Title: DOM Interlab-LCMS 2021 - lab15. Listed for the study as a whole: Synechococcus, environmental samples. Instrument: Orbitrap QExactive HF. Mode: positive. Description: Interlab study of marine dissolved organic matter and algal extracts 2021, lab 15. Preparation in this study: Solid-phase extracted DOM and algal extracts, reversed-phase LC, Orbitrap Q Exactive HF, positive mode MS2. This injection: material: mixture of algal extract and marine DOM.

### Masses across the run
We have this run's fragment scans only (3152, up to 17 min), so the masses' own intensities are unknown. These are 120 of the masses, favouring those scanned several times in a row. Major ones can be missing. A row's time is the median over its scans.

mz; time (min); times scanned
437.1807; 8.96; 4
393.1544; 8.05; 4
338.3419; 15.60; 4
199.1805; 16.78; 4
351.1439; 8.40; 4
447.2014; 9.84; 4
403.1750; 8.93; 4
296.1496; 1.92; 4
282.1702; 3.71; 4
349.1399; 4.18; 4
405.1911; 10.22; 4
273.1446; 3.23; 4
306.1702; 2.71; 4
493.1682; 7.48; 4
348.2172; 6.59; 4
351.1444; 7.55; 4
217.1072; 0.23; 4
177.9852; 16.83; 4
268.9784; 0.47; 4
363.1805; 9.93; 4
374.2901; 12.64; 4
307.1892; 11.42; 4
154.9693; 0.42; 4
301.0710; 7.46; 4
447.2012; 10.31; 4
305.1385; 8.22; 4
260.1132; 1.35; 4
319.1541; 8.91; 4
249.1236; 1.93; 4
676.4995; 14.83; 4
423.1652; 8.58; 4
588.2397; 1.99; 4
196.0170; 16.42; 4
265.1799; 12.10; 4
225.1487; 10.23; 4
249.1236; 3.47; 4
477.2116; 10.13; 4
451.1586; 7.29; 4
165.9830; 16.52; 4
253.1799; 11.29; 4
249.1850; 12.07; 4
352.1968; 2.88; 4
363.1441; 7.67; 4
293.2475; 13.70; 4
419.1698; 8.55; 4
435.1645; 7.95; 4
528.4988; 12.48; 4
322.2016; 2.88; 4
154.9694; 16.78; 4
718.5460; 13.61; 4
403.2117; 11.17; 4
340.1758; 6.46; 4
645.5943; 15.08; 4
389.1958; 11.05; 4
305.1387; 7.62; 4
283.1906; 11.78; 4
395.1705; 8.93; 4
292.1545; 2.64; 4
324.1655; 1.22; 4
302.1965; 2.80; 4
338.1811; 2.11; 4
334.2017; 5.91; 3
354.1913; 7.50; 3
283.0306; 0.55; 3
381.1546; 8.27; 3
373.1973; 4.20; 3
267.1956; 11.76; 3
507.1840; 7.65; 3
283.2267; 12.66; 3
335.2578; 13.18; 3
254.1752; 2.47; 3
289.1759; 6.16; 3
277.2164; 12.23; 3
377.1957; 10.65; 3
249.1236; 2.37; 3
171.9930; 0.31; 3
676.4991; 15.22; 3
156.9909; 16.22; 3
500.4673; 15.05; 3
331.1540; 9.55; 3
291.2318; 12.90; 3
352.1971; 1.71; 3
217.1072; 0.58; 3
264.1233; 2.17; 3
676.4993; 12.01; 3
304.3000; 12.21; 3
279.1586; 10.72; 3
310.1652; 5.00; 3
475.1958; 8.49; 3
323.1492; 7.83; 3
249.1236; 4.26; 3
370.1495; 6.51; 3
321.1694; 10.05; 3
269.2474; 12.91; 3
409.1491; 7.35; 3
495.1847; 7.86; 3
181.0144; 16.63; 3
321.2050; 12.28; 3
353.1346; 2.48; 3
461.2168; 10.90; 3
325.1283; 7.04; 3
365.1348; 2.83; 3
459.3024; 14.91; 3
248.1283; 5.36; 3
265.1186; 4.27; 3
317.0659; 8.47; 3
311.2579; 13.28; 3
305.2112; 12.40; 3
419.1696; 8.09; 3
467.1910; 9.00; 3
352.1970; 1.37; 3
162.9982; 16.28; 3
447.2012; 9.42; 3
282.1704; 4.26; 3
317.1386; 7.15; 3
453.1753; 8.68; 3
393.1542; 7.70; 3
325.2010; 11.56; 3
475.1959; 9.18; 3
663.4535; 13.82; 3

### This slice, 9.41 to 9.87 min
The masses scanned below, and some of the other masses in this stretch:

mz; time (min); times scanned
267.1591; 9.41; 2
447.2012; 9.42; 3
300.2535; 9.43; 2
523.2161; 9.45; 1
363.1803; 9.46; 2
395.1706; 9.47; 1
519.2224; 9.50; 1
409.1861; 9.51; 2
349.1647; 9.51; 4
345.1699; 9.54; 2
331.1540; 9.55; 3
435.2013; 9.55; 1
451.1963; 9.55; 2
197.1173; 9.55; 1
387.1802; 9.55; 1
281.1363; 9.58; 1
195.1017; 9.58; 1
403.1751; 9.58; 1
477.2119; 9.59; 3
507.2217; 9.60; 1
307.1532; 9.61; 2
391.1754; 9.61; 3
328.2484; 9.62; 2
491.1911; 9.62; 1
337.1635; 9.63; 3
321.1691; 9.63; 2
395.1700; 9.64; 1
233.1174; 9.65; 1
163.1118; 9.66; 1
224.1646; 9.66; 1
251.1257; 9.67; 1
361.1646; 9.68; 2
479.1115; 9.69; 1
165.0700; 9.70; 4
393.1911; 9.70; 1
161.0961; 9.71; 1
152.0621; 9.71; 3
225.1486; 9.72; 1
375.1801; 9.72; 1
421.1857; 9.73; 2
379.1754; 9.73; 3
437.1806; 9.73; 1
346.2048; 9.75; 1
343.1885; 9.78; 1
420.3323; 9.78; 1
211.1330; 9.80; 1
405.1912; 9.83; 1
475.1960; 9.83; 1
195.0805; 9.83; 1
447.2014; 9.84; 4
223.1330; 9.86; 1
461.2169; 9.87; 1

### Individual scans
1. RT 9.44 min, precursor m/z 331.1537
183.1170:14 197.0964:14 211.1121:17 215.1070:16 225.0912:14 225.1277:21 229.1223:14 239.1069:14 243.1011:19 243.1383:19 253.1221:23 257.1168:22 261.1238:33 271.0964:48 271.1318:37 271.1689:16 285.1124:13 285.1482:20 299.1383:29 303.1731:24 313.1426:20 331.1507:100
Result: C19H23O5+; most likely C19H22O5 as [M+H]+. No structure assigned.
Peaks: 183.1170 C14H15+ (C5H8O5 lost); 197.0964 C14H13O+ (C5H10O4 lost); 211.1121 C15H15O+ (C4H8O4 lost); 215.1070 C14H15O2+ (C5H8O3 lost); 225.0912 C15H13O2+ (C4H10O3 lost); 225.1277 C16H17O+ (C3H6O4 lost); 229.1223 C15H17O2+ (C4H6O3 lost); 239.1069 C16H15O2+ (C3H8O3 lost); 243.1383 C16H19O2+ (C3H4O3 lost); 253.1221 C17H17O2+ (C2H6O3 lost); 271.0964 C16H15O4+ (C3H8O lost); 285.1124 C17H17O4+ (C2H6O lost)

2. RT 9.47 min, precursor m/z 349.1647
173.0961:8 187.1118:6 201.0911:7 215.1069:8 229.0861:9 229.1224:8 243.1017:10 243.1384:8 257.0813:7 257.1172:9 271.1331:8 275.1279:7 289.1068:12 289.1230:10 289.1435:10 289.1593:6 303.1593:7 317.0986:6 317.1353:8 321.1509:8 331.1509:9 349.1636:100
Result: Composition C19H25O6+; not identified further.
Peaks: 173.0961 C12H13O+ (C7H12O5 lost); 187.1118 C13H15O+ (C6H10O5 lost); 201.0911 C13H13O2+ (C6H12O4 lost); 215.1069 C14H15O2+ (C5H10O4 lost); 229.0861 C14H13O3+ (C5H12O3 lost); 229.1224 C15H17O2+ (C4H8O4 lost); 243.1017 C15H15O3+ (C4H10O3 lost); 243.1384 C16H19O2+ (C3H6O4 lost); 257.1172 C16H17O3+ (C3H8O3 lost); 271.1331 C17H19O3+ (C2H6O3 lost); 275.1279 C16H19O4+ (C3H6O2 lost); 289.1435 C17H21O4+ (C2H4O2 lost); 303.1593 C18H23O4+ (CH2O2 lost); 349.1636 precursor

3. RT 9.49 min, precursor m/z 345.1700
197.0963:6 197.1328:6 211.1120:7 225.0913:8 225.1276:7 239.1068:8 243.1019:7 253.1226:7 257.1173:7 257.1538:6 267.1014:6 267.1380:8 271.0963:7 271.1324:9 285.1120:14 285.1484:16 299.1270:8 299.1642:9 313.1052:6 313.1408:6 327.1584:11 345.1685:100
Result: Precursor loses CH2O2 to 299.1642, C2H4O2 to 285.1484.

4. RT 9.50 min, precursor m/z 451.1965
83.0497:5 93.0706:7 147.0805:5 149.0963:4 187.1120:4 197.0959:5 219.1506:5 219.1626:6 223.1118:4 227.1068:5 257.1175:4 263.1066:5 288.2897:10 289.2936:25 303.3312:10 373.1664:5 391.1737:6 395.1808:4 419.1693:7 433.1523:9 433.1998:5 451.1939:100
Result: Low-mass fragments fit 149.0963 C10H13O+, 147.0805 C10H11O+, 93.0706 C7H9+, 83.0497 C5H7O+.

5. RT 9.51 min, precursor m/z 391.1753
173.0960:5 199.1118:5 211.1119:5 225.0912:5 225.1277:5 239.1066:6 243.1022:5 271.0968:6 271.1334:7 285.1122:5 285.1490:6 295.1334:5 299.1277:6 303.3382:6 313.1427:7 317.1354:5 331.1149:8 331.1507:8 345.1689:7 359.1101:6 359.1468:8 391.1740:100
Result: C21H27O7+; most likely C21H26O7 as [M+H]+. No structure assigned.
Peaks: 173.0960 C12H13O+; 199.1118 C14H15O+ (C7H12O6 lost); 211.1119 C15H15O+ (C6H12O6 lost); 225.0912 C15H13O2+ (C6H14O5 lost); 225.1277 C16H17O+ (C5H10O6 lost); 239.1066 C16H15O2+ (C5H12O5 lost); 243.1022 C15H15O3+ (C6H12O4 lost); 271.0968 C16H15O4+ (C5H12O3 lost); 271.1334 C17H19O3+ (C4H8O4 lost); 285.1122 C17H17O4+ (C4H10O3 lost); 285.1490 C18H21O3+ (C3H6O4 lost); 295.1334 C19H19O3+; 299.1277 C18H19O4+ (C3H8O3 lost); 391.1740 precursor

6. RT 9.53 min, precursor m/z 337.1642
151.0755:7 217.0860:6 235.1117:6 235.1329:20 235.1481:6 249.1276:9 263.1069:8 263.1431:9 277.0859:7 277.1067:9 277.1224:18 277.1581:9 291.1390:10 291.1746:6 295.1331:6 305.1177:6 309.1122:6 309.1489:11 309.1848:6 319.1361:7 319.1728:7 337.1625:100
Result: Not annotated.

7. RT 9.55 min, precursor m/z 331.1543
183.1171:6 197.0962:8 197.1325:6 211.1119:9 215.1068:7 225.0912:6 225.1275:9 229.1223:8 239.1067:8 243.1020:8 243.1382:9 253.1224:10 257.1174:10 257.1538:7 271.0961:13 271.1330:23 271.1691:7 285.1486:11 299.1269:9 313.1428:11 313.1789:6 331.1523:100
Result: Precursor loses CH2O2 to 285.1486, C2H4O2 to 271.1330, C2H2O3 to 257.1538.

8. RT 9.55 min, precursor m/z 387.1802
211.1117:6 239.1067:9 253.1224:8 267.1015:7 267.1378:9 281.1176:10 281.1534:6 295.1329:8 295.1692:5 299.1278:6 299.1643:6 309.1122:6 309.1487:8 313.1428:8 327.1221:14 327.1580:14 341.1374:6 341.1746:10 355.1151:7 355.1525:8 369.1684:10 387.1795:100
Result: Composition C22H27O6+; not identified further.
Peaks: 211.1117 C15H15O+ (C7H12O5 lost); 239.1067 C16H15O2+ (C6H12O4 lost); 253.1224 C17H17O2+ (C5H10O4 lost); 267.1015 C17H15O3+ (C5H12O3 lost); 267.1378 C18H19O2+ (C4H8O4 lost); 281.1176 C18H17O3+ (C4H10O3 lost); 295.1329 C19H19O3+ (C3H8O3 lost); 295.1692 C20H23O2+ (C2H4O4 lost); 299.1278 C18H19O4+ (C4H8O2 lost); 299.1643 C19H23O3+ (C3H4O3 lost); 309.1122 C19H17O4+; 309.1487 C20H21O3+ (C2H6O3 lost); 387.1795 precursor

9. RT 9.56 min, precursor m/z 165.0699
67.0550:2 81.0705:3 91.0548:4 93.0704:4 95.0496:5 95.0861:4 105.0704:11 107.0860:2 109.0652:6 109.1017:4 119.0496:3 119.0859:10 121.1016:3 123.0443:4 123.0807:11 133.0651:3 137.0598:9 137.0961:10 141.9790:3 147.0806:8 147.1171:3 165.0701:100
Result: Low-mass fragments fit 91.0548 C7H7+. Often a marker: 91.0548 (benzyl or tropylium); isomers are possible.

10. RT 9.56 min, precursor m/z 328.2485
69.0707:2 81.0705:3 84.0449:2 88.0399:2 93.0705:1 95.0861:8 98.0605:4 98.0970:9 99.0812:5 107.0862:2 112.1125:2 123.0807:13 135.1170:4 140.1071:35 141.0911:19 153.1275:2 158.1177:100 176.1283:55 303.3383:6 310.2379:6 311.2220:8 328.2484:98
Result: Level 3: C18H33NO4 | [M+H]+ | CC(C)CC1NC(=O)CCCCCCCC(C)OC(=O)CC1O or isomer.
Peaks: 107.0862 C8H11+; 112.1125 C7H14N+; 123.0807 C8H11O+; 135.1170 C10H15+ (C8H19NO4 lost); 140.1071 C8H14NO+ (C10H20O3 lost); 158.1177 C8H16NO2+ (C10H18O2 lost); 176.1283 C8H18NO3+ (C10H16O lost); 310.2379 C18H32NO3+ (H2O lost); 328.2484 precursor

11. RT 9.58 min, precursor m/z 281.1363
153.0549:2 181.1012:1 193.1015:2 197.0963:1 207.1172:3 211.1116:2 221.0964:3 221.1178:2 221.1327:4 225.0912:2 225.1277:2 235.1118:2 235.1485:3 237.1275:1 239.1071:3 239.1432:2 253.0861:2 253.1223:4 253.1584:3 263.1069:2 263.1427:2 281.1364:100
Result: Unknown.

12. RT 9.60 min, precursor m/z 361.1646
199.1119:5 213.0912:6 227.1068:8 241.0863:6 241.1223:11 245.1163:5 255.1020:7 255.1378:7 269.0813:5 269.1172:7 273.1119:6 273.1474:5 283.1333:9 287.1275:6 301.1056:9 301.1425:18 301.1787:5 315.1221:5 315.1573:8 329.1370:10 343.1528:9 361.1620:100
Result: Precursor loses C6H10O5 to 199.1119.

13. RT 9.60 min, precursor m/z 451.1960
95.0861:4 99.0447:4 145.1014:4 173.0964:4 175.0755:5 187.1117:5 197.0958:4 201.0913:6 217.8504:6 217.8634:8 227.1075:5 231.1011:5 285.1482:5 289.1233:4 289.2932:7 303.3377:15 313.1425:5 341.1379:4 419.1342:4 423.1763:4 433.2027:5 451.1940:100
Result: Low-mass fragments fit 145.1014 C11H13+, 99.0447 C5H7O2+, 95.0861 C7H11+.

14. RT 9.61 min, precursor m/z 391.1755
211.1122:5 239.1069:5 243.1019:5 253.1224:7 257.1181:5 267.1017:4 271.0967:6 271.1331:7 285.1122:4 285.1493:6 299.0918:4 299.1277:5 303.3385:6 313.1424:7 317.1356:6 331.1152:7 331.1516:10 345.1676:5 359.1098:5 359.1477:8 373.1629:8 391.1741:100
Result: C21H27O7+; most likely C21H26O7 as [M+H]+. No structure assigned. This scan alone may not settle the call.
Peaks: 211.1122 C15H15O+ (C6H12O6 lost); 239.1069 C16H15O2+ (C5H12O5 lost); 243.1019 C15H15O3+ (C6H12O4 lost); 253.1224 C17H17O2+ (C4H10O5 lost); 257.1181 C16H17O3+ (C5H10O4 lost); 271.0967 C16H15O4+ (C5H12O3 lost); 271.1331 C17H19O3+ (C4H8O4 lost); 285.1122 C17H17O4+ (C4H10O3 lost); 285.1493 C18H21O3+ (C3H6O4 lost); 299.1277 C18H19O4+ (C3H8O3 lost); 391.1741 precursor
Possible structures for C21H26O7 [M+H]+ (probability): 41% Salvinorin B, COC(=O)C1CC(O)C(=O)C2C1(C)CCC1C(=O)OC(c3ccoc3)CC12C; 16% COC1=CC(O)C2CC3OC(=O)CC4C(C)=C(OC)C(=O)C(C2(C)C1=O)C34C; 3% COC1=CCC2CC3OC(=O)CC4C(CO)=C(OC)C(=O)C(C2(C)C1=O)C34C; 40% something else

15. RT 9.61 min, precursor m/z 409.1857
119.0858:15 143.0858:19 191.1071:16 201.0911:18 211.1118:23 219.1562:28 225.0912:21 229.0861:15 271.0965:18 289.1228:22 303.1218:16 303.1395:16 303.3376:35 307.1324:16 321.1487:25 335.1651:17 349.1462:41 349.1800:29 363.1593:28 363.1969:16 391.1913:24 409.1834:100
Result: Best ion formula, uncertain: C21H29O8+. Another ion of the same compound would help confirm this.

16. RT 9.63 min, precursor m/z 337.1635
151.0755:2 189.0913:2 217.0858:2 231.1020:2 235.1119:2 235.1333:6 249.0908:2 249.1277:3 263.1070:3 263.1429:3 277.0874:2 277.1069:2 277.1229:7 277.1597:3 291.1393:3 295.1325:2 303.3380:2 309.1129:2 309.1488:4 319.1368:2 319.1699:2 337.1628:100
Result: Unknown.

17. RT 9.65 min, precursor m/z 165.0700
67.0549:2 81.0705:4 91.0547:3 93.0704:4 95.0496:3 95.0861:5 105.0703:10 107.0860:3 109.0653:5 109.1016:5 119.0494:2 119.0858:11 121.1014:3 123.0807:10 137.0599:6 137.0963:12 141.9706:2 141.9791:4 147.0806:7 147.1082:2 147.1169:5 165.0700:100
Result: Not annotated.

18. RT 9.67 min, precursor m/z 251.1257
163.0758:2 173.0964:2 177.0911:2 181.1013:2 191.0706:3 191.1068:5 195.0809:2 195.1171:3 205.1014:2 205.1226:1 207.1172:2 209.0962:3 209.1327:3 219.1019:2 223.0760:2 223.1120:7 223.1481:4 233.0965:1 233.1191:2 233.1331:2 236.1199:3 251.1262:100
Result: C12H20NaO4+; most likely C12H20O4 as [M+Na]+. No structure assigned.

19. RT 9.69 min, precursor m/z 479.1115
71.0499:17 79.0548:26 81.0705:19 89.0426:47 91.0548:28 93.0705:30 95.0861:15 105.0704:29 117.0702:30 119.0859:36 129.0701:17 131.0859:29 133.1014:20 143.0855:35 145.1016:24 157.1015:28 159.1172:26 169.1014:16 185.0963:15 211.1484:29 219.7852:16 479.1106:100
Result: Tentative formulas, best first: C21H23N2O9S+ 0.33. Low-mass fragments fit 169.1014 C13H13+, 159.1172 C12H15+, 157.1015 C12H13+, 145.1016 C11H13+, 143.0855 C11H11+, 133.1014 C10H13+, 131.0859 C10H11+, 129.0701 C10H9+, 119.0859 C9H11+, 117.0702 C9H9+, 105.0704 C8H9+, 95.0861 C7H11+, 93.0705 C7H9+, 91.0548 C7H7+, 81.0705 C6H9+, 79.0548 C6H7+. Often a marker: 91.0548 (benzyl or tropylium); isomers are possible.

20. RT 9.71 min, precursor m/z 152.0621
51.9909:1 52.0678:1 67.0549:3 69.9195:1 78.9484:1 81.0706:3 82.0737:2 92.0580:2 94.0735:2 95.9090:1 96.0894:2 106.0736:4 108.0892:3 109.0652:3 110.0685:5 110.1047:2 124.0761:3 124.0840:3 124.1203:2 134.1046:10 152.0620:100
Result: Unknown.

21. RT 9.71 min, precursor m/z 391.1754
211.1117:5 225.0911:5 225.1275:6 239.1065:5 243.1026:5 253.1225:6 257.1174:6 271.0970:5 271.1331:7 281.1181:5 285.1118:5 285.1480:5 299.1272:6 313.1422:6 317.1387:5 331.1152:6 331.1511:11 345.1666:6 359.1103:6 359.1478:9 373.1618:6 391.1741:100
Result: C21H27O7+; most likely C21H26O7 as [M+H]+. No structure assigned.
Peaks: 211.1117 C15H15O+ (C6H12O6 lost); 225.0911 C15H13O2+ (C6H14O5 lost); 225.1275 C16H17O+ (C5H10O6 lost); 239.1065 C16H15O2+ (C5H12O5 lost); 243.1026 C15H15O3+ (C6H12O4 lost); 253.1225 C17H17O2+ (C4H10O5 lost); 257.1174 C16H17O3+ (C5H10O4 lost); 271.0970 C16H15O4+ (C5H12O3 lost); 271.1331 C17H19O3+ (C4H8O4 lost); 281.1181 C18H17O3+; 317.1387 C18H21O5+ (C3H6O2 lost); 391.1741 precursor

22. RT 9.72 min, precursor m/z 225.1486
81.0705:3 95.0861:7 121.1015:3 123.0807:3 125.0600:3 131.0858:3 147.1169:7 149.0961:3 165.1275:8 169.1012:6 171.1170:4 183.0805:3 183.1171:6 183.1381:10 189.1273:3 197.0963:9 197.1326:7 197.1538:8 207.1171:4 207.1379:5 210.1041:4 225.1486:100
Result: C13H21O3+; most likely C13H20O3 as [M+H]+. No structure assigned.
Peaks: 81.0705 C6H9+ (C7H12O3 lost); 95.0861 C7H11+ (C6H10O3 lost); 121.1015 C9H13+ (C4H8O3 lost); 123.0807 C8H11O+ (C5H10O2 lost); 125.0600 C7H9O2+ (C6H12O lost); 131.0858 C10H11+; 147.1169 C11H15+ (C2H6O3 lost); 149.0961 C10H13O+ (C3H8O2 lost); 165.1275 C11H17O+ (C2H4O2 lost); 171.1170 C13H15+ (3 H2O lost); 183.1381 C11H19O2+ (C2H2O lost); 189.1273 C13H17O+ (2 H2O lost); 197.1538 C12H21O2+ (CO lost); 207.1379 C13H19O2+ (H2O lost); 225.1486 precursor

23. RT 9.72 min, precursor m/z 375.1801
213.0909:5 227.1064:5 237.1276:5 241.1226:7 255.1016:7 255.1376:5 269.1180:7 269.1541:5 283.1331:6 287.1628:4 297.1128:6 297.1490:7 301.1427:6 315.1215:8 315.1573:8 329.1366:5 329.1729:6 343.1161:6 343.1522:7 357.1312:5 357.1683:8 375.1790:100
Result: C21H27O6+; most likely C21H26O6 as [M+H]+. No structure assigned.
Peaks: 213.0909 C14H13O2+ (C7H14O4 lost); 227.1064 C15H15O2+ (C6H12O4 lost); 237.1276 C17H17O+ (C4H10O5 lost); 241.1226 C16H17O2+ (C5H10O4 lost); 255.1016 C16H15O3+ (C5H12O3 lost); 269.1180 C17H17O3+ (C4H10O3 lost); 269.1541 C18H21O2+ (C3H6O4 lost); 283.1331 C18H19O3+ (C3H8O3 lost); 297.1128 C18H17O4+; 297.1490 C19H21O3+ (C2H6O3 lost); 375.1790 precursor

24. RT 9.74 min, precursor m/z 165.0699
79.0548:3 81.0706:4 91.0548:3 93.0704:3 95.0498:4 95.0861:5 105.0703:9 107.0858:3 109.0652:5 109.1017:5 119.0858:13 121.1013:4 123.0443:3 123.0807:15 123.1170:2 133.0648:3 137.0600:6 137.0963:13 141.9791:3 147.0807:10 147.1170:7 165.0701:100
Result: Low-mass fragments fit 91.0548 C7H7+. Often a marker: 91.0548 (benzyl or tropylium); isomers are possible.

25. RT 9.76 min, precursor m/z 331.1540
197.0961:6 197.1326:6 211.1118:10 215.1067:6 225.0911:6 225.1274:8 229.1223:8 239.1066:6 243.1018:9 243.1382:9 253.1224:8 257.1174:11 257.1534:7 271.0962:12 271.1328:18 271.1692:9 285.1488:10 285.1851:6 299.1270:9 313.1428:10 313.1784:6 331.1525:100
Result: Precursor loses CH2O2 to 285.1488, C2H4O2 to 271.1328, C2H2O3 to 257.1534.

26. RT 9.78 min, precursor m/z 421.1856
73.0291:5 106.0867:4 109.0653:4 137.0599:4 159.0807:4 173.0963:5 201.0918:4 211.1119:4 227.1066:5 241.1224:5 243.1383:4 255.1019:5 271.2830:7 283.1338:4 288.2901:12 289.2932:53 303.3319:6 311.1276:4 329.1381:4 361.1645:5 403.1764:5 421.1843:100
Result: Low-mass fragments fit 109.0653 C7H9O+, 106.0867 C4H12NO2+.

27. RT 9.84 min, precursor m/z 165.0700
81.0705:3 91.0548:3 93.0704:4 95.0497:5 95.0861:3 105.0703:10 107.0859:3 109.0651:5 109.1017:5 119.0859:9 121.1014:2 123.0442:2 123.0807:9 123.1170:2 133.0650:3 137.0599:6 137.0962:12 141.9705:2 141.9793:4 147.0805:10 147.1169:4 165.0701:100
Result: Composition C13H9+; not identified further. May be an in-source fragment.

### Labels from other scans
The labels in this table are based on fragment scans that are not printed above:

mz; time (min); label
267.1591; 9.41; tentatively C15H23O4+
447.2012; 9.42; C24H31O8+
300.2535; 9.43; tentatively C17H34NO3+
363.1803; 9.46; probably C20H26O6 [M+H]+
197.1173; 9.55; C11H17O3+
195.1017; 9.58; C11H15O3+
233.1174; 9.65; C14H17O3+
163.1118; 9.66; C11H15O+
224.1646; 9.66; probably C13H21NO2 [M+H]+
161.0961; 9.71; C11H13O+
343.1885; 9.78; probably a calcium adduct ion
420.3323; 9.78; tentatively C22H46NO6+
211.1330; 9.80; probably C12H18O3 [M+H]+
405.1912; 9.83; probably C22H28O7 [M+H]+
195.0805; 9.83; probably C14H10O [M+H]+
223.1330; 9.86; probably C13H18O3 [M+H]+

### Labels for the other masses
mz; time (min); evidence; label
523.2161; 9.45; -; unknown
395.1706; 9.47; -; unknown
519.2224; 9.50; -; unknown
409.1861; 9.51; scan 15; tentatively C21H29O8+
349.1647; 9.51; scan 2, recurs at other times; C19H25O6+ (perhaps background, or a peak's tail)
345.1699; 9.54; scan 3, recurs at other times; unknown (perhaps background, or a peak's tail)
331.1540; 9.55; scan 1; probably C19H22O5 [M+H]+
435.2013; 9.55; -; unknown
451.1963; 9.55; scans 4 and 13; unknown
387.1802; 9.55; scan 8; C22H27O6+
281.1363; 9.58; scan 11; unknown
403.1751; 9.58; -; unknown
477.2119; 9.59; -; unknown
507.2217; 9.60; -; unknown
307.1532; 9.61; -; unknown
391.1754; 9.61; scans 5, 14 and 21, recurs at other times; probably C21H26O7 [M+H]+ (perhaps background, or a peak's tail)
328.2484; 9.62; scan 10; tentatively CC(C)CC1NC(=O)CCCCCCCC(C)OC(=O)CC1O or an isomer, C18H33NO4 [M+H]+
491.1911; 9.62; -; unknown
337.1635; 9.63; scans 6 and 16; unknown
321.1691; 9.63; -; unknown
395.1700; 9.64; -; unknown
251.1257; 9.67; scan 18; probably C12H20O4 [M+Na]+
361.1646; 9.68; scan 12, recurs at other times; unknown (perhaps background, or a peak's tail)
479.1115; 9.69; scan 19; unknown
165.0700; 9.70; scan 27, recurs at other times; probably C13H9+ (perhaps background, or a peak's tail)
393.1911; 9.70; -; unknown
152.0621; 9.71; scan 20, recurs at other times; unknown (perhaps background, or a peak's tail)
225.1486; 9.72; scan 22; probably C13H20O3 [M+H]+
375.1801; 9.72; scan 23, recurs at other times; probably C21H26O6 [M+H]+ (perhaps background, or a peak's tail)
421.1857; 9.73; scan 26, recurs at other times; unknown (perhaps background, or a peak's tail)
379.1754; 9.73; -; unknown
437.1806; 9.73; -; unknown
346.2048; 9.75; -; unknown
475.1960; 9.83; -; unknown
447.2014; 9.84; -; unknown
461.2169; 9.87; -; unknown